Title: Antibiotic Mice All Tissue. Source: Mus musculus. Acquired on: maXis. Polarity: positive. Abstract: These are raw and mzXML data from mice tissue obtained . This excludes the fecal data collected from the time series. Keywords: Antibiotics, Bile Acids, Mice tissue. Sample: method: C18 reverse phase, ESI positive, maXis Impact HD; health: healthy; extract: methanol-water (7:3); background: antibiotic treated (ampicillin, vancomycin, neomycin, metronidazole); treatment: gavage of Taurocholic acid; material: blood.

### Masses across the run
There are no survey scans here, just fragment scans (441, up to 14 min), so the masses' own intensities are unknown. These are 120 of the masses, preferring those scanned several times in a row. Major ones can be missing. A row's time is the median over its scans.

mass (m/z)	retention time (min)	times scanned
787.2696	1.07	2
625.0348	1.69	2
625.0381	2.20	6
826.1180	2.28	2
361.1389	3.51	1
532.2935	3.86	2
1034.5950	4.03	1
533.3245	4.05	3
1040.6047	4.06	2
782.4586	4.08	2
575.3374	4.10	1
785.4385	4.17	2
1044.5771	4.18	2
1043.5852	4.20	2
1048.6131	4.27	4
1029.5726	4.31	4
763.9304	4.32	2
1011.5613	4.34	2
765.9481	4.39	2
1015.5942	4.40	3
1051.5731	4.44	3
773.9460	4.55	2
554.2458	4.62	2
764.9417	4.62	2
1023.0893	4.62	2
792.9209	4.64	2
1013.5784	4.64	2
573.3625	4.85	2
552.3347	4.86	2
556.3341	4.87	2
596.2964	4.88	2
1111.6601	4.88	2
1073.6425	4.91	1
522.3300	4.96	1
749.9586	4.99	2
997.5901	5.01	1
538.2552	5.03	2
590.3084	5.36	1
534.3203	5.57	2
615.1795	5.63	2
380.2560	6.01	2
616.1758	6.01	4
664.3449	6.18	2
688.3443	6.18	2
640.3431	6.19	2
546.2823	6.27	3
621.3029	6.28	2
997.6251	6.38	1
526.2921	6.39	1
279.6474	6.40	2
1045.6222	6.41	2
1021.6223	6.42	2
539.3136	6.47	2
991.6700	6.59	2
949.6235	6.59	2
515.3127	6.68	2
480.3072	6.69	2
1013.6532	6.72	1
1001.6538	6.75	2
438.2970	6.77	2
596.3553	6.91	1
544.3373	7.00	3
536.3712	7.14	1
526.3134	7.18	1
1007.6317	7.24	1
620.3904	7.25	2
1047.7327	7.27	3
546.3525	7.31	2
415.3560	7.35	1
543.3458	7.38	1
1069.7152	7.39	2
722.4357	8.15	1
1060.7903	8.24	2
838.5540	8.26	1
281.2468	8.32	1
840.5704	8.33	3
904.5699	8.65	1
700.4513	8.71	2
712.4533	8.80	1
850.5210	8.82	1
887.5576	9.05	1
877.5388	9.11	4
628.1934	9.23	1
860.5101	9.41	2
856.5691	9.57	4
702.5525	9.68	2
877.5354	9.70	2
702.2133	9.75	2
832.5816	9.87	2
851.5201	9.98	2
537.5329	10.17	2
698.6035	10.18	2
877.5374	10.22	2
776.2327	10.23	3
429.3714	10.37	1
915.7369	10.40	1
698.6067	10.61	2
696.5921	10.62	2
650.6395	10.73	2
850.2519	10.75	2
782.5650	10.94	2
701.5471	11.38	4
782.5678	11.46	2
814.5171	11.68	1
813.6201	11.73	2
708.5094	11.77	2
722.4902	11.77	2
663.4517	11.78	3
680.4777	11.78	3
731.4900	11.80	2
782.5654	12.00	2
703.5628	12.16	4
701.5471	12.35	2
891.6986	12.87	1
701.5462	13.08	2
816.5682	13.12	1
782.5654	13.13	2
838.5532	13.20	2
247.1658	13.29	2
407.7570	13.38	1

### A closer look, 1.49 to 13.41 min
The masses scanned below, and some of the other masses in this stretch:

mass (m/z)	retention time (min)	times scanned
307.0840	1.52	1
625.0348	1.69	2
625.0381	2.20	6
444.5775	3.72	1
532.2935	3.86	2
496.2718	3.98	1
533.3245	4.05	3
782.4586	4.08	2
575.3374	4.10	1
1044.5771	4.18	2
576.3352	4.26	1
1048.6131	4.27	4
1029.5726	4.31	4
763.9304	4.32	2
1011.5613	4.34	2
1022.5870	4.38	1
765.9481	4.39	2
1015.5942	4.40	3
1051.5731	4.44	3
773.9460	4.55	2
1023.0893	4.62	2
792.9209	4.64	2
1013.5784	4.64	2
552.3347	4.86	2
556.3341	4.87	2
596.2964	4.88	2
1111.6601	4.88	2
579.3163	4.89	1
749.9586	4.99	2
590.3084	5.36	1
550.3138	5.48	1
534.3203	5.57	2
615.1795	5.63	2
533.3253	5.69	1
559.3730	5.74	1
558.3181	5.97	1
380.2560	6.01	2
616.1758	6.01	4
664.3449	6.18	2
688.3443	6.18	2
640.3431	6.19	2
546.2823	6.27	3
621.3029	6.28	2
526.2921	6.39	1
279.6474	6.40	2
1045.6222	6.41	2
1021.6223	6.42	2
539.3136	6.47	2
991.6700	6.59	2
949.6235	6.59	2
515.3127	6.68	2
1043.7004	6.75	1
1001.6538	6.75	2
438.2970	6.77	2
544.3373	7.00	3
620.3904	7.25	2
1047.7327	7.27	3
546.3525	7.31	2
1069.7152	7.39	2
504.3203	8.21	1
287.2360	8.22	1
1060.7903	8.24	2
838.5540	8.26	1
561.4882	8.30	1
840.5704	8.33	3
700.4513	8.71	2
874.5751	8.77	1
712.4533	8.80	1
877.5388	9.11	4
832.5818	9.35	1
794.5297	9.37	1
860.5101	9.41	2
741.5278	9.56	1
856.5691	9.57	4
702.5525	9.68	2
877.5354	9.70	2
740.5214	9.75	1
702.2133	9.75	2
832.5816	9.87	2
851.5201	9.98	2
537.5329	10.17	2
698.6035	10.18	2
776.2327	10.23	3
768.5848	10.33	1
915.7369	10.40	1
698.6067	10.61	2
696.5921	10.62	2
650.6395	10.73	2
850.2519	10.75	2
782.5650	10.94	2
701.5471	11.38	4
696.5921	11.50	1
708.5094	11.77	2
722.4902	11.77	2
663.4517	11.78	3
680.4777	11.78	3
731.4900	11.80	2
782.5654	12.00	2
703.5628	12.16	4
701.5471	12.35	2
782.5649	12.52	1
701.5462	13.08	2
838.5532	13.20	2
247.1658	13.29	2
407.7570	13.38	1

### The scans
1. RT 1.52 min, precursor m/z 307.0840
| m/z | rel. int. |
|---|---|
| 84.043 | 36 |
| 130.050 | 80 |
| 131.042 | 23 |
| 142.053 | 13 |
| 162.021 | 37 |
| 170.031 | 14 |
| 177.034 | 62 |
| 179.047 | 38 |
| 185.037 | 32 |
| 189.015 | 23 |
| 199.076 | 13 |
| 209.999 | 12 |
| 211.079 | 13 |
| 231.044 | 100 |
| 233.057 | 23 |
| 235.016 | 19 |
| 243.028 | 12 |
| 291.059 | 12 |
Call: No confident match or formula.

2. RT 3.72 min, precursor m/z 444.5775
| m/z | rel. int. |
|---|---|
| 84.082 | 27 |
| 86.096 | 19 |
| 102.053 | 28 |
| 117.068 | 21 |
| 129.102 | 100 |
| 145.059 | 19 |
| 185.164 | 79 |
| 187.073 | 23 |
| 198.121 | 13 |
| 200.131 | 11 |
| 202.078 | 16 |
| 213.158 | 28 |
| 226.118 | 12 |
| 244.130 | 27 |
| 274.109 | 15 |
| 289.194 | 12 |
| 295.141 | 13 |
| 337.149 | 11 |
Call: By mass alone: 86.096 C5H12N+. Often a marker: 86.096 (leucine or isoleucine immonium); isomers are possible.

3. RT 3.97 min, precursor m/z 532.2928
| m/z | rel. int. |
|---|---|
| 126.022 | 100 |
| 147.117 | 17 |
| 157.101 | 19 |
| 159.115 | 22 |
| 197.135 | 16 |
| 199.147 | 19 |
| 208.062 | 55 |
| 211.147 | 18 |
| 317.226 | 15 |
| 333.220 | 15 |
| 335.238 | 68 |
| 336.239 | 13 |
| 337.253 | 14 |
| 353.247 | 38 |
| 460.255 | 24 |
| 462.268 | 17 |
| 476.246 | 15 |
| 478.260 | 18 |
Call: Composition C26H46NO8S+; not identified further. (p = 0.99). Likely class: Steroids and steroid derivatives.
Annotated peaks: 126.022: C2H8NO3S+ | 147.117: C11H15+ | 157.101: C12H13+ | 197.135: C12H21S+ | 199.147: C15H19+ | 211.147: C16H19+ | 317.226: C24H29+ | 333.220: C24H29O+ | 335.238: C24H31O+ | 337.253: C24H33O+ | 353.247: C24H33O2+

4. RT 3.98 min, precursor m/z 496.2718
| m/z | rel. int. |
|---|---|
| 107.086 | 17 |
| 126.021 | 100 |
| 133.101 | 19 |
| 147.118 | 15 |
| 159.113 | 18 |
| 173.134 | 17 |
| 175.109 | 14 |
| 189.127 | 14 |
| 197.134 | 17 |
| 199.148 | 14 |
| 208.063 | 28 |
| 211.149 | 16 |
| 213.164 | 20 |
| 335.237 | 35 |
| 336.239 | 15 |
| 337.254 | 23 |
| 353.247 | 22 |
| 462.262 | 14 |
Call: Level 3: related to the [M+H-2H2O]+ ion of taurohyocholic acid, CC(CCC(=O)NCCS(=O)(=O)O)C1CCC2C3C(O)C(O)C4CC(O)CCC4(C)C3CCC12C, with +O (+15.9949 Da). Ion formula C26H42NO6S+. The link is tentative.
Annotated peaks: 126.021: C2H8NO3S+ | 133.101: C10H13+ | 147.118: C11H15+ | 189.127: C13H17O+ | 199.148: C15H19+ | 208.063: C7H14NO4S+ | 211.149: C16H19+ | 213.164: C16H21+ | 335.237: C24H31O+ | 337.254: C21H37OS+ | 353.247: C24H33O2+

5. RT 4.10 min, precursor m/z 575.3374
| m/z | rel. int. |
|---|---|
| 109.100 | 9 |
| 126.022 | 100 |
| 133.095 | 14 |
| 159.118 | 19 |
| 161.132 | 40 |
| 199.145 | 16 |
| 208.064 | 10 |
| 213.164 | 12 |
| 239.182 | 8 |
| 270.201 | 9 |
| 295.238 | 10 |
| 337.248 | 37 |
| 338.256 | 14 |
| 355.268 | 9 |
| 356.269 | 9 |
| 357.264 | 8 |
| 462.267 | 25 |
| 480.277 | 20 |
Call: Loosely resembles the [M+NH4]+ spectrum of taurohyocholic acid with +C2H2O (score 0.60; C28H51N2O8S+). By mass alone: 161.132 C12H17+, 109.100 C8H13+.

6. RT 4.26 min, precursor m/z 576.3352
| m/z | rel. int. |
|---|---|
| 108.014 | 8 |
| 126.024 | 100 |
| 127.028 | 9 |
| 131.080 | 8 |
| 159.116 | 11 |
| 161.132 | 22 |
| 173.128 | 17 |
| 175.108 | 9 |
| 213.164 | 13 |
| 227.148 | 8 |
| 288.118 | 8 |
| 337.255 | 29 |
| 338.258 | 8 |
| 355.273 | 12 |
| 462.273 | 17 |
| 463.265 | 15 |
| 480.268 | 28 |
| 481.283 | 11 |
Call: By mass alone: 161.132 C12H17+, 159.116 C12H15+.

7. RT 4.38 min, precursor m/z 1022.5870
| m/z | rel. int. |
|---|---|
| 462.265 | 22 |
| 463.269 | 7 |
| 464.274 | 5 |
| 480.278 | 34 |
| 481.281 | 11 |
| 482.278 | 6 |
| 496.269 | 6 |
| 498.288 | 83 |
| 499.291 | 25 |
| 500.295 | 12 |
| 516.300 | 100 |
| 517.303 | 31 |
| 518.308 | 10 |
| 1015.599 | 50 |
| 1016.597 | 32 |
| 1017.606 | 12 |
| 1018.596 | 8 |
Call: Tentative composition C52H80N9O12+. Another ion of the same compound would help confirm this. (p = 0.64)

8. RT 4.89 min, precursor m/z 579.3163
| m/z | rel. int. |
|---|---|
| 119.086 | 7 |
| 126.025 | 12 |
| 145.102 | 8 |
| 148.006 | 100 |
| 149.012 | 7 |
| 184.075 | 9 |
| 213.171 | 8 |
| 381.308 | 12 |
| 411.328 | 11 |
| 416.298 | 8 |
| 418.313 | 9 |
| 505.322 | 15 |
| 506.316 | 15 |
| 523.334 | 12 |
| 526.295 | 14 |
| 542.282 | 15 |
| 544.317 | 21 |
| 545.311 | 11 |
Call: By mass alone: 145.102 C11H13+, 119.086 C9H11+.

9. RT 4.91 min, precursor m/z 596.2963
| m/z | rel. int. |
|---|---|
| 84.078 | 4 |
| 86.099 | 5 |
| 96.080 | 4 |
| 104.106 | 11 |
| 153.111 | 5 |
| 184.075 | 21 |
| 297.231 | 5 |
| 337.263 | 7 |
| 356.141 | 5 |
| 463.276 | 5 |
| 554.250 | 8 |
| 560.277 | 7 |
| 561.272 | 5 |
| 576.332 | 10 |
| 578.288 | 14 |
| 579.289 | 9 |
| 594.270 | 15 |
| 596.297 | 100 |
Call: Losses from the precursor: H2O to 578.288, 2 H2O to 560.277, C3H6 to 554.250. By mass alone: 104.106 C5H14NO+, 96.080 C6H10N+. Often a marker: 104.106 (choline); isomers are possible.

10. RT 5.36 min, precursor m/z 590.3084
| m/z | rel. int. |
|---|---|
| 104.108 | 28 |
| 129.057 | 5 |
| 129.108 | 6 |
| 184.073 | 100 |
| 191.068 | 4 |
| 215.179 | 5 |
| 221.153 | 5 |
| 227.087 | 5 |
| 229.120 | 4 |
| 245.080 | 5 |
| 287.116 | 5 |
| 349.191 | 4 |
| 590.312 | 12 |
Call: Tentative composition C28H49NO10P+. (p = 0.70).
Annotated peaks: 104.108: C5H14NO+ | 215.179: C16H23+ | 221.153: C14H21O2+ | 229.120: C8H22O5P+ | 245.080: C14H13O4+ | 349.191: C20H30O3P+ | 590.312: C28H49NO10P+ (precursor)

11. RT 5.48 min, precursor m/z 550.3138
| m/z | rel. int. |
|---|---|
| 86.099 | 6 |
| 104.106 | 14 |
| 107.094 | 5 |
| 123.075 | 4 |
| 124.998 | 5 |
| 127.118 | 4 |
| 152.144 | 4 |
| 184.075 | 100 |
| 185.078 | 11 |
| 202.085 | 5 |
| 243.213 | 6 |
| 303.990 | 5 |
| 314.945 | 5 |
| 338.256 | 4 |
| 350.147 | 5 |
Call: Likely formula C26H48NO9P ([M+H]+, ion C26H49NO9P+). (p = 0.86). Likely class: Glycerophospholipids.
Annotated peaks: 104.106: C5H14NO+ | 152.144: C10H18N+ | 202.085: C5H17NO5P+

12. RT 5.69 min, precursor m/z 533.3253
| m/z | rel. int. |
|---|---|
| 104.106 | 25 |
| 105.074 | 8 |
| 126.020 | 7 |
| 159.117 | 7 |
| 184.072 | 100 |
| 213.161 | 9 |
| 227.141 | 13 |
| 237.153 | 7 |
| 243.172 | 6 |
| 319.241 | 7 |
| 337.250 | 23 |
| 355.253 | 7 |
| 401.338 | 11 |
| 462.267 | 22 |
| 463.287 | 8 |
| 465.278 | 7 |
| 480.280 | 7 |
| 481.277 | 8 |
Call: By mass alone: 159.117 C12H15+, 104.106 C5H14NO+. Often a marker: 104.106 (choline); isomers are possible.

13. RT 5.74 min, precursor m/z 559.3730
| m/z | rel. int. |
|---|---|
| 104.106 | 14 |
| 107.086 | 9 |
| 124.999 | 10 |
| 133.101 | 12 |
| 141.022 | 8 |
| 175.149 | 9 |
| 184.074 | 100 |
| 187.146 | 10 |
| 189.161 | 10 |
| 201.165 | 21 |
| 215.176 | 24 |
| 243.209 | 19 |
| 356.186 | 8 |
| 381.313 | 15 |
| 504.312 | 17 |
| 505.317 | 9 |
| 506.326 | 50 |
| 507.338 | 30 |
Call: By mass alone: 133.101 C10H13+, 107.086 C8H11+.

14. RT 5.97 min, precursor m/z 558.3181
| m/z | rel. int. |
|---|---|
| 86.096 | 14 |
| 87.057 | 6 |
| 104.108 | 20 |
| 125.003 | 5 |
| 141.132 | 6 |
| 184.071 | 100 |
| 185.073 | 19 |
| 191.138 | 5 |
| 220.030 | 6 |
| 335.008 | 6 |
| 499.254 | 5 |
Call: Tentative composition C26H50NNaO8P+. Another ion of the same compound would help confirm this. (p = 0.85).
Annotated peaks: 86.096: C5H12N+

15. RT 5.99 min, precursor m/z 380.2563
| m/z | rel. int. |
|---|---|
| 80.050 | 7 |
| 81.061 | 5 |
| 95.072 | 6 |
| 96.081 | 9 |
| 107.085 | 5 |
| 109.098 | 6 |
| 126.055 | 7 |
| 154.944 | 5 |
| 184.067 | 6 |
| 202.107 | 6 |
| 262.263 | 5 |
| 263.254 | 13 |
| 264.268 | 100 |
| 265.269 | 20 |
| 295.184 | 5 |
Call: Composition C18H39NO5P+; not identified further.

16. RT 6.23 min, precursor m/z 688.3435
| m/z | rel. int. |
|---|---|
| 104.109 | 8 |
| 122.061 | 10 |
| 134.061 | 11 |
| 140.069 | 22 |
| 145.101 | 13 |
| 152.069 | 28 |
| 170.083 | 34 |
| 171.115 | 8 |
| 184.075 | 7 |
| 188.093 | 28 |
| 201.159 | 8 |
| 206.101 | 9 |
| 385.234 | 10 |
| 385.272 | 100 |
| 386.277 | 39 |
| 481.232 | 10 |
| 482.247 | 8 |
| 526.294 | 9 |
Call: By mass alone: 145.101 C11H13+.

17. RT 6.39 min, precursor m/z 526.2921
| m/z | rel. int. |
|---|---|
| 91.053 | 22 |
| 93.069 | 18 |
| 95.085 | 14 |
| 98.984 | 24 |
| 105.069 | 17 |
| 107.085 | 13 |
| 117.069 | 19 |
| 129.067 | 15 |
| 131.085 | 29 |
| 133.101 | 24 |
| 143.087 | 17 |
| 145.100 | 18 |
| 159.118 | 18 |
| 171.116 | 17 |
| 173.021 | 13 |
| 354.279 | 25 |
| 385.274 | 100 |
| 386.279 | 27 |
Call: Composition C27H45NO7P+; not identified further. (p = 1.00). Likely class: Glycerophospholipids.
Annotated peaks: 91.053: C7H7+ | 95.085: C7H11+ | 98.984: H4O4P+ | 105.069: C8H9+ | 107.085: C8H11+ | 117.069: C9H9+ | 131.085: C10H11+ | 133.101: C10H13+ | 145.100: C11H13+ | 171.116: C13H15+ | 173.021: C3H10O6P+ | 354.279: C24H36NO+ | 385.274: C25H37O3+

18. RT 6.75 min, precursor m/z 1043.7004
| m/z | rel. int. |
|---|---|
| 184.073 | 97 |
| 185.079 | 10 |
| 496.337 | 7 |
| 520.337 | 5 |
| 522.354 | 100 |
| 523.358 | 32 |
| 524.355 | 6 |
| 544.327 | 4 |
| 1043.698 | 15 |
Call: Composition C52H105N2O14P2+; not identified further. Some main peaks are unassigned, so the spectrum may be mixed.

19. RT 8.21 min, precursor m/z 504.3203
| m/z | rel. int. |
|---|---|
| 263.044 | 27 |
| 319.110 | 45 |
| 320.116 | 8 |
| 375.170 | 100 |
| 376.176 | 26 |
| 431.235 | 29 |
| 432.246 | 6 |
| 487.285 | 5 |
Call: Tentative composition C29H47NO4P+. (p = 0.55).
Annotated peaks: 319.110: C17H20O4P+ | 375.170: C21H28O4P+ | 431.235: C25H36O4P+ loss of C4H11N
Chance of each structure for C29H43O4P [M+NH4]+: CC(C)(C)c1cc2c(c(C(C)(C)C)c1)OP(=O)(O)Oc1c(cc(C(C)(C)C)cc1C(C)(C)C)C2, p=45% | not listed, p=55%

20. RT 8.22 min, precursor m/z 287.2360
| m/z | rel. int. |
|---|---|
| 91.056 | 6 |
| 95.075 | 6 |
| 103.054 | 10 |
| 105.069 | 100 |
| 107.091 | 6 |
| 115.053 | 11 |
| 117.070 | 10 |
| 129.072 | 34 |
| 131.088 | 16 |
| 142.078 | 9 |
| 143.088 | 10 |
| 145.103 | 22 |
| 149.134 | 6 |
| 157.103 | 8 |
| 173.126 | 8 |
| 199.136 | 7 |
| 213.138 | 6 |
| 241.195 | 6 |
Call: Composition C20H31O+; not identified further. (p = 0.99).
Annotated peaks: 103.054: C8H7+ | 105.069: C8H9+ | 117.070: C9H9+ | 241.195: C18H25+ loss of C2H6O

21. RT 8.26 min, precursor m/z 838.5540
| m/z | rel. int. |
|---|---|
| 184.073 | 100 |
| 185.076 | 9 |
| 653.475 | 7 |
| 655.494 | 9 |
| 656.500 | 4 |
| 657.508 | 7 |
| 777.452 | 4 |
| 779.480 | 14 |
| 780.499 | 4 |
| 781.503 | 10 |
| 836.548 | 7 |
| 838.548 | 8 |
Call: Tentative composition C46H81NO10P+. (p = 0.78). Likely class: Glycerophospholipids.
Annotated peaks: 781.503: C43H74O10P+ loss of C3H7N

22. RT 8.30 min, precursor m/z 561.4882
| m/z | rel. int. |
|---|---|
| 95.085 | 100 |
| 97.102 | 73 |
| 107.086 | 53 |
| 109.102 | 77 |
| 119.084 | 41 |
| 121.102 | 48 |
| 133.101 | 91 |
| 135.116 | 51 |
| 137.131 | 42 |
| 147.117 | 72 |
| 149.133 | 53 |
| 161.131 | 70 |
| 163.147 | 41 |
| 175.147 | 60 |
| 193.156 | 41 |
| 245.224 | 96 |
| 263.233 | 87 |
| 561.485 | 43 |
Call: Composition C36H65O4+; not identified further. (p = 1.00). Likely class: Fatty Acyls.
Annotated peaks: 95.085: C7H11+ | 97.102: C7H13+ | 107.086: C8H11+ | 121.102: C9H13+ | 133.101: C10H13+ | 135.116: C10H15+ | 147.117: C11H15+ | 149.133: C11H17+ | 161.131: C12H17+ | 163.147: C12H19+ | 175.147: C13H19+ | 561.485: C36H65O4+ (precursor)

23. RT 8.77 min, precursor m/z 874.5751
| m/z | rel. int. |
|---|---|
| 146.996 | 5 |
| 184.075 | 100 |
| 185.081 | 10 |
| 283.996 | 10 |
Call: Tentative composition C46H85NO12P+. (p = 0.72).
Annotated peaks: 185.081: C9H13O4+ | 283.996: C10H7NO7P+

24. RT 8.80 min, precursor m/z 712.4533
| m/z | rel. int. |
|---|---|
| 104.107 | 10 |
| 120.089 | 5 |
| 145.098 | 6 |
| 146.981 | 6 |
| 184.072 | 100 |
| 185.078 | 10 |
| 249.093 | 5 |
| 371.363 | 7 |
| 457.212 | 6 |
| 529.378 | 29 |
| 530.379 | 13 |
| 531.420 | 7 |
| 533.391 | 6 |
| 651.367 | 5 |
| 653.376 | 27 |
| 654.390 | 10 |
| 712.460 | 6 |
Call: Tentative composition C38H67NO9P+. (p = 0.72).
Annotated peaks: 104.107: C5H14NO+ | 529.378: C33H54O3P+ | 531.420: C37H55O2+ | 654.390: C35H59O9P+• | 712.460: C38H67NO9P+ (precursor)

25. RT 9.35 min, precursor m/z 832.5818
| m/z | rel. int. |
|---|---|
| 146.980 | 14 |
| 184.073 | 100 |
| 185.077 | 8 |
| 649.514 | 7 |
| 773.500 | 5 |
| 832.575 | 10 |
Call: Likely formula C48H82NO8P ([M+H]+, ion C48H83NO8P+). (p = 0.94). Likely class: Glycerophospholipids.
Annotated peaks: 649.514: C36H74O7P+ | 832.575: C48H83NO8P+ (precursor)

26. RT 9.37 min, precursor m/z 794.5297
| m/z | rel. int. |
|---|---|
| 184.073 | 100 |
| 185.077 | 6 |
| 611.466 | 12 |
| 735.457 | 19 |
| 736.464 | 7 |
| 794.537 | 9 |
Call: Tentative composition C42H78NNaO9P+. Another ion of the same compound would help confirm this. (p = 0.73).
Annotated peaks: 735.457: C39H69NaO9P+ loss of C3H9N | 794.537: C42H78NNaO9P+ (precursor)

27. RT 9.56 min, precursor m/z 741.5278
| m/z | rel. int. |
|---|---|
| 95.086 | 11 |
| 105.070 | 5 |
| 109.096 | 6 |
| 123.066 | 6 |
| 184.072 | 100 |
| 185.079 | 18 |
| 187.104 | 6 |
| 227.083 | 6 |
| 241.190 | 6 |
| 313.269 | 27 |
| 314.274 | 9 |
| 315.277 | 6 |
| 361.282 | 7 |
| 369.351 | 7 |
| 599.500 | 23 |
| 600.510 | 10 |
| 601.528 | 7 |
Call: Tentative composition C41H75NO8P+. What was isolated is the M+1 isotope of that ion. (p = 0.76)

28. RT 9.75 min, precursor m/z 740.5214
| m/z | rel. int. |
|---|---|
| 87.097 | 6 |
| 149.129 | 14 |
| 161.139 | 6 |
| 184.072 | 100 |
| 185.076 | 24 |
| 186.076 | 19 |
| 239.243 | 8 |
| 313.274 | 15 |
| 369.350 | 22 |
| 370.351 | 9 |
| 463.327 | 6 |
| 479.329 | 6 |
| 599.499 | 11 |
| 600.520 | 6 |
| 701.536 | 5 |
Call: Composition C41H75NO8P+; not identified further. (p = 0.97). Likely class: Glycerophospholipids.
Annotated peaks: 313.274: C19H37O3+ | 369.350: C27H45+ | 479.329: C28H48O4P+

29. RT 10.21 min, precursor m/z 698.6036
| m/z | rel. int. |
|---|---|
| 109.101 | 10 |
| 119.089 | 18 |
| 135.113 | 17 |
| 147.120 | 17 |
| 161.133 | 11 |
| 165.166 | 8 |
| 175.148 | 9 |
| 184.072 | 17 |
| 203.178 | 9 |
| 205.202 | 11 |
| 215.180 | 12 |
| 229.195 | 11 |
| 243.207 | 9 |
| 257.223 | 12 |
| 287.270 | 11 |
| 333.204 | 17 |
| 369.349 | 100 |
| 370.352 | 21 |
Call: By mass alone: 161.133 C12H17+, 109.101 C8H13+.

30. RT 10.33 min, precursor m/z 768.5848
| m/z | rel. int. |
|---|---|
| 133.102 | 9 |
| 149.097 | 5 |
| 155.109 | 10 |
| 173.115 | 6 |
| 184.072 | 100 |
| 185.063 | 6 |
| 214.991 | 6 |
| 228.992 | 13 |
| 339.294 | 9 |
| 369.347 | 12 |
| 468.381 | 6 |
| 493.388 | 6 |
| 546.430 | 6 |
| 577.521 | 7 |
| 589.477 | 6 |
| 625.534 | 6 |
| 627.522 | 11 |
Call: Lipid: PC O-36:4 (C44H82NO7P, [M+H]+). Only the total of carbons and double bonds is known.
Annotated peaks: 133.102: C10H13+ | 149.097: C10H13O+ | 468.381: C24H55NO5P+ | 546.430: C30H61NO5P+ | 577.521: C37H69O4+ | 589.477: C37H66O3P+ | 625.534: C38H74O4P+

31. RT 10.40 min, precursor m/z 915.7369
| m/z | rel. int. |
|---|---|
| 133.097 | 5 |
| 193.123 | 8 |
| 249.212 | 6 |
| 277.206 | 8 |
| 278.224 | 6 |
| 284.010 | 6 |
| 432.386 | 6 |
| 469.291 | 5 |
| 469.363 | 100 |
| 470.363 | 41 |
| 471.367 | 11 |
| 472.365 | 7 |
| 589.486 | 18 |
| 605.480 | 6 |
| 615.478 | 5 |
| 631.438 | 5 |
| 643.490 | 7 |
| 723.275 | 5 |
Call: Tentative composition C58H100NaO6+. Another ion of the same compound would help confirm this. (p = 0.87).
Annotated peaks: 193.123: C12H17O2+ | 469.363: C29H50NaO3+ | 605.480: C37H65O6+

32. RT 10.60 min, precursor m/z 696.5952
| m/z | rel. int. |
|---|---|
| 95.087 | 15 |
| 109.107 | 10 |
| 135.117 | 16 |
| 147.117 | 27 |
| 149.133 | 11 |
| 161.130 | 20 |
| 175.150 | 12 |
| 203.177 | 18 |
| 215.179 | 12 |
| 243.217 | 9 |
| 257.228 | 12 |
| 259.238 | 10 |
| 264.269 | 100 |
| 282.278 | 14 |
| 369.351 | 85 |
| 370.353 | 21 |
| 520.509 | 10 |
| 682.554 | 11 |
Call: By mass alone: 149.133 C11H17+, 147.117 C11H15+, 135.117 C10H15+.

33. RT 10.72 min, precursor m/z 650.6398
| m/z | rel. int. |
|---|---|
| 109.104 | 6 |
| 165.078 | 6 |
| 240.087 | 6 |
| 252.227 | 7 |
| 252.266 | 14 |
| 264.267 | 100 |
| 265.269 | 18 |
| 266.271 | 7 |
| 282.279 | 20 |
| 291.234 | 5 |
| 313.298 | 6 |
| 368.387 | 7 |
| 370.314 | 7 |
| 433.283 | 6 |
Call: Lipid: Cer 18:1;O2/24:0 (C42H83NO3, [M+H]+). Double-bond positions are not determined.
Annotated peaks: 264.267: C18H34N+ | 282.279: C18H36NO+ | 368.387: C24H50NO+

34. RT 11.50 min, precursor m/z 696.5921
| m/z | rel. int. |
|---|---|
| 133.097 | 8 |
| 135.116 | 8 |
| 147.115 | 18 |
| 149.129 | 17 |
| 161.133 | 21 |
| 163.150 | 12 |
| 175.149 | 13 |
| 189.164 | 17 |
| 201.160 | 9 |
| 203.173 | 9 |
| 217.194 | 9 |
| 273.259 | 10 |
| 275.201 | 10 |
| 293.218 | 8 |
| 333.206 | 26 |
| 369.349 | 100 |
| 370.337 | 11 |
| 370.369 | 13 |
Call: Tentative composition C45H78NO4+.

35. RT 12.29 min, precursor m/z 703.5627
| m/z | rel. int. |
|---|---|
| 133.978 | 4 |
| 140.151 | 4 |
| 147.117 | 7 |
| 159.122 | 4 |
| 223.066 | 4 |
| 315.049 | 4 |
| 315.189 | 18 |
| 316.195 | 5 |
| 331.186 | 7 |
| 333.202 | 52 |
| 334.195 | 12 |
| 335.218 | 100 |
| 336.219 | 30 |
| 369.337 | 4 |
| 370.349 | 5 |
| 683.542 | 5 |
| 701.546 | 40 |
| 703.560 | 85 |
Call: Likely formula C45H76O4 ([M+Na]+, ion C45H76NaO4+). A better scan would help confirm this. (p = 0.70).
Annotated peaks: 147.117: C11H15+ | 333.202: C18H30NaO4+ | 335.218: C18H32NaO4+ | 369.337: C23H45O3+ | 703.560: C45H76NaO4+ (precursor)

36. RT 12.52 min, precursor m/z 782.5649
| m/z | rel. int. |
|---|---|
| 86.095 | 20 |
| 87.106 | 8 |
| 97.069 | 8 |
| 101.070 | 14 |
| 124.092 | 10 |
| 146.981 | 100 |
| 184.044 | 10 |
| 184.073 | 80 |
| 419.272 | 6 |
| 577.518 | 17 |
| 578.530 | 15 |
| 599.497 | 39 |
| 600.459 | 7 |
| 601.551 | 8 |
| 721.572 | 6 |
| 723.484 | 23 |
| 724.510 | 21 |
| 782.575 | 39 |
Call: Likely formula C42H82NO8P ([M+Na]+, ion C42H82NNaO8P+). (p = 0.90). Likely class: Glycerophospholipids.
Annotated peaks: 86.095: C5H12N+ | 146.981: C2H5NaO4P+ | 578.530: C40H68NO+ | 601.551: C38H74NaO3+ | 782.575: C42H82NNaO8P+ (precursor)

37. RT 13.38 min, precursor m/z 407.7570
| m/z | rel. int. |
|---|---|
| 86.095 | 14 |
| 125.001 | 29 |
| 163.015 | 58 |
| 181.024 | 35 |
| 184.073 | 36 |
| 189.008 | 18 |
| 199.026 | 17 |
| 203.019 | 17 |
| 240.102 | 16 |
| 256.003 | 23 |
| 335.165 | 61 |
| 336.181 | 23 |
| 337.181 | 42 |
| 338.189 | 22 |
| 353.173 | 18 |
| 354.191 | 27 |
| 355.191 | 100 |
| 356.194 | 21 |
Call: By mass alone: 86.095 C5H12N+.

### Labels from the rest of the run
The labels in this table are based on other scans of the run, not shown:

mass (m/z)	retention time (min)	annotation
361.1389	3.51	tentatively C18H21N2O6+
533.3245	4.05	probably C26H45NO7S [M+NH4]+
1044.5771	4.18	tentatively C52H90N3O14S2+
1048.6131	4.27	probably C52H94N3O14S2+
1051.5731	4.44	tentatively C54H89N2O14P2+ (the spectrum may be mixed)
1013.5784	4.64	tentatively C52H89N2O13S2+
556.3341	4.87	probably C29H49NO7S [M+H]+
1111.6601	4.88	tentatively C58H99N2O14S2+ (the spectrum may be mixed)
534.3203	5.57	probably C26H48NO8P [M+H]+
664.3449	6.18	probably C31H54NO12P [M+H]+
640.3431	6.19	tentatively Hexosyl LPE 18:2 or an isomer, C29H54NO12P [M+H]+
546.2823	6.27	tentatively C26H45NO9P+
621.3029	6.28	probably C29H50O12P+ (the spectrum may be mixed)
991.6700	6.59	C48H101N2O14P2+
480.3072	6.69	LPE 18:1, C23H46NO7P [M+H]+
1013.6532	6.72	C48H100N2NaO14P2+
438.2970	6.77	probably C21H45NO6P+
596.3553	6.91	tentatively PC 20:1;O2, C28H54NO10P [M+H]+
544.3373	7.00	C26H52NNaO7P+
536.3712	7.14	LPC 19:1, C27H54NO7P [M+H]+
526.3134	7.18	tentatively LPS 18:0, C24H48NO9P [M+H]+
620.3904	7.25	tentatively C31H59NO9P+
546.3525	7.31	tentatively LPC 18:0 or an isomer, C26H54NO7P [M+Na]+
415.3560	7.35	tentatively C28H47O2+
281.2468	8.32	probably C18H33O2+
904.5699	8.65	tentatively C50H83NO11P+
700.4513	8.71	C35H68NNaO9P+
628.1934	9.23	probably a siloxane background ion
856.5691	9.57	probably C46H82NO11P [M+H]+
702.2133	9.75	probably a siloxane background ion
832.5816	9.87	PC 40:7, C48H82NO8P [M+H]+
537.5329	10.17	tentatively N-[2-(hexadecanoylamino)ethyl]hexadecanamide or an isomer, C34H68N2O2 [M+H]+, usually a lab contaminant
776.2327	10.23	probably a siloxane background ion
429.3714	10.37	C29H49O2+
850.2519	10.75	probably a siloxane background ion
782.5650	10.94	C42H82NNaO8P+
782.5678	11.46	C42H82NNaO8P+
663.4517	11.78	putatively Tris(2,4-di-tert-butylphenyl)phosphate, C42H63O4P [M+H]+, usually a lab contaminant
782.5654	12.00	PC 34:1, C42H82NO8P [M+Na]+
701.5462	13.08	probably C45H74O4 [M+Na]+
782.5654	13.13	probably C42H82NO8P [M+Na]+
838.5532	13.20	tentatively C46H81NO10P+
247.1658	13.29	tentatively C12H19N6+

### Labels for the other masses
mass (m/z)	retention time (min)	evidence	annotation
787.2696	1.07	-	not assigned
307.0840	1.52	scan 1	not assigned
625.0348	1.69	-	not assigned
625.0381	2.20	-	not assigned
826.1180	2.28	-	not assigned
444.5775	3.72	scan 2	not assigned
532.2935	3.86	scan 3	C26H46NO8S+
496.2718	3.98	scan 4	C26H42NO6S+
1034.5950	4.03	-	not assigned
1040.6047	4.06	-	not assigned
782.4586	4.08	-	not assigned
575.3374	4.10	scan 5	not assigned
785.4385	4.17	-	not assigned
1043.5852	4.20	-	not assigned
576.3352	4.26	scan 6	not assigned
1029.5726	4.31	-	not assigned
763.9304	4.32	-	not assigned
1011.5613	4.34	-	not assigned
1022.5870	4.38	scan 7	tentatively C52H80N9O12+
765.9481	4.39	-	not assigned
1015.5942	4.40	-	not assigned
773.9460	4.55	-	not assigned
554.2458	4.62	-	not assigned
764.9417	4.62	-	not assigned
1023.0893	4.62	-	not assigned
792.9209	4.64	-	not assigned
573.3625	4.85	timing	probably [M+NH4]+ of the molecule that gives 556.3341 (C29H49NO7S)
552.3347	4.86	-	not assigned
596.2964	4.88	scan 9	not assigned
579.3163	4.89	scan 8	not assigned
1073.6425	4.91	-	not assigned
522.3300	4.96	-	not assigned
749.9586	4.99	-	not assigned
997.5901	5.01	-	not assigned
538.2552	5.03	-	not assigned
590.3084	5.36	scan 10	tentatively C28H49NO10P+
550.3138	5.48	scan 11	probably C26H48NO9P [M+H]+
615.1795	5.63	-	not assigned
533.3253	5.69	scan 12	not assigned
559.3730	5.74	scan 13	not assigned
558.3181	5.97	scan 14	tentatively C26H50NNaO8P+
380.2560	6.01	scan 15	probably C18H39NO5P+
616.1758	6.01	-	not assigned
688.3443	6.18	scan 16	not assigned
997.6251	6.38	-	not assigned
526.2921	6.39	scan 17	C27H45NO7P+
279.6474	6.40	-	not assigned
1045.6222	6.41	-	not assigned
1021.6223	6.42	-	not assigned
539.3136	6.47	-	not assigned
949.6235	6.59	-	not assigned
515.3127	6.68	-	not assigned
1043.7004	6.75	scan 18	probably C52H105N2O14P2+ (the spectrum may be mixed)
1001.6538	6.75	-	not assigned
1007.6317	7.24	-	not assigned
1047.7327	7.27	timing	probably [2M+H]+ of the molecule that gives 546.3525 (tentatively LPC 18:0 or an isomer)
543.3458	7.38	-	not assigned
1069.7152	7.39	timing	probably [2M+Na]+ of the molecule that gives 546.3525 (tentatively LPC 18:0 or an isomer)
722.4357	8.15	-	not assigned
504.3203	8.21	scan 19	tentatively C29H47NO4P+
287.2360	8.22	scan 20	C20H31O+
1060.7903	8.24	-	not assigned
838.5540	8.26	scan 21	tentatively C46H81NO10P+
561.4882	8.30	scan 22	C36H65O4+
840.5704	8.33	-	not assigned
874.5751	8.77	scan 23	tentatively C46H85NO12P+
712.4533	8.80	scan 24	tentatively C38H67NO9P+
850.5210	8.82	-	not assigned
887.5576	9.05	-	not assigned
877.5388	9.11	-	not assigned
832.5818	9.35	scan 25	probably C48H82NO8P [M+H]+
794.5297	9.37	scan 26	tentatively C42H78NNaO9P+
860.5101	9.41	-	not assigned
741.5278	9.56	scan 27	perhaps an isotope peak of C41H75NO8P+
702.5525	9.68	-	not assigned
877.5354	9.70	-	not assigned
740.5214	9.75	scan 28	C41H75NO8P+
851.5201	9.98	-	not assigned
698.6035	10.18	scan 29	not assigned
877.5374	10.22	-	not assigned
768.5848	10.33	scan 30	PC O-36:4, C44H82NO7P [M+H]+
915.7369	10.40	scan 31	tentatively C58H100NaO6+
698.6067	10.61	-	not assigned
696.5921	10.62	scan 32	not assigned
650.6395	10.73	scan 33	Cer 18:1;O2/24:0, C42H83NO3 [M+H]+
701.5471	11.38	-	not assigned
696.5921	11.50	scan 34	tentatively C45H78NO4+
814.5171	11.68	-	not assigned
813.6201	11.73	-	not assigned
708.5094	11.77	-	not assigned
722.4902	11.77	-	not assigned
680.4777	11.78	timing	probably [M+NH4]+ of the molecule that gives 663.4517 (putatively Tris(2,4-di-tert-butylphenyl)phosphate), usually a lab contaminant
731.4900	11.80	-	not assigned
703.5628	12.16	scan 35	probably C45H76O4 [M+Na]+
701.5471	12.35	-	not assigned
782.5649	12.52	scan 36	probably C42H82NO8P [M+Na]+
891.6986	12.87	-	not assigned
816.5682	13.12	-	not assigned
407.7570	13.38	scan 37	not assigned

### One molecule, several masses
- At 4.87 min, 2 masses probably come from one molecule, C29H49NO7S: 556.3341 [M+H]+ and 573.3625 [M+NH4]+.
- At 7.31 min, 3 masses probably come from one molecule, tentatively LPC 18:0 or an isomer (C26H54NO7P): 546.3525 [M+Na]+, 1047.7327 [2M+H]+ and 1069.7152 [2M+Na]+.
- At 11.78 min, 2 masses probably come from one molecule, putatively Tris(2,4-di-tert-butylphenyl)phosphate (C42H63O4P), usually a lab contaminant: 663.4517 [M+H]+ and 680.4777 [M+NH4]+.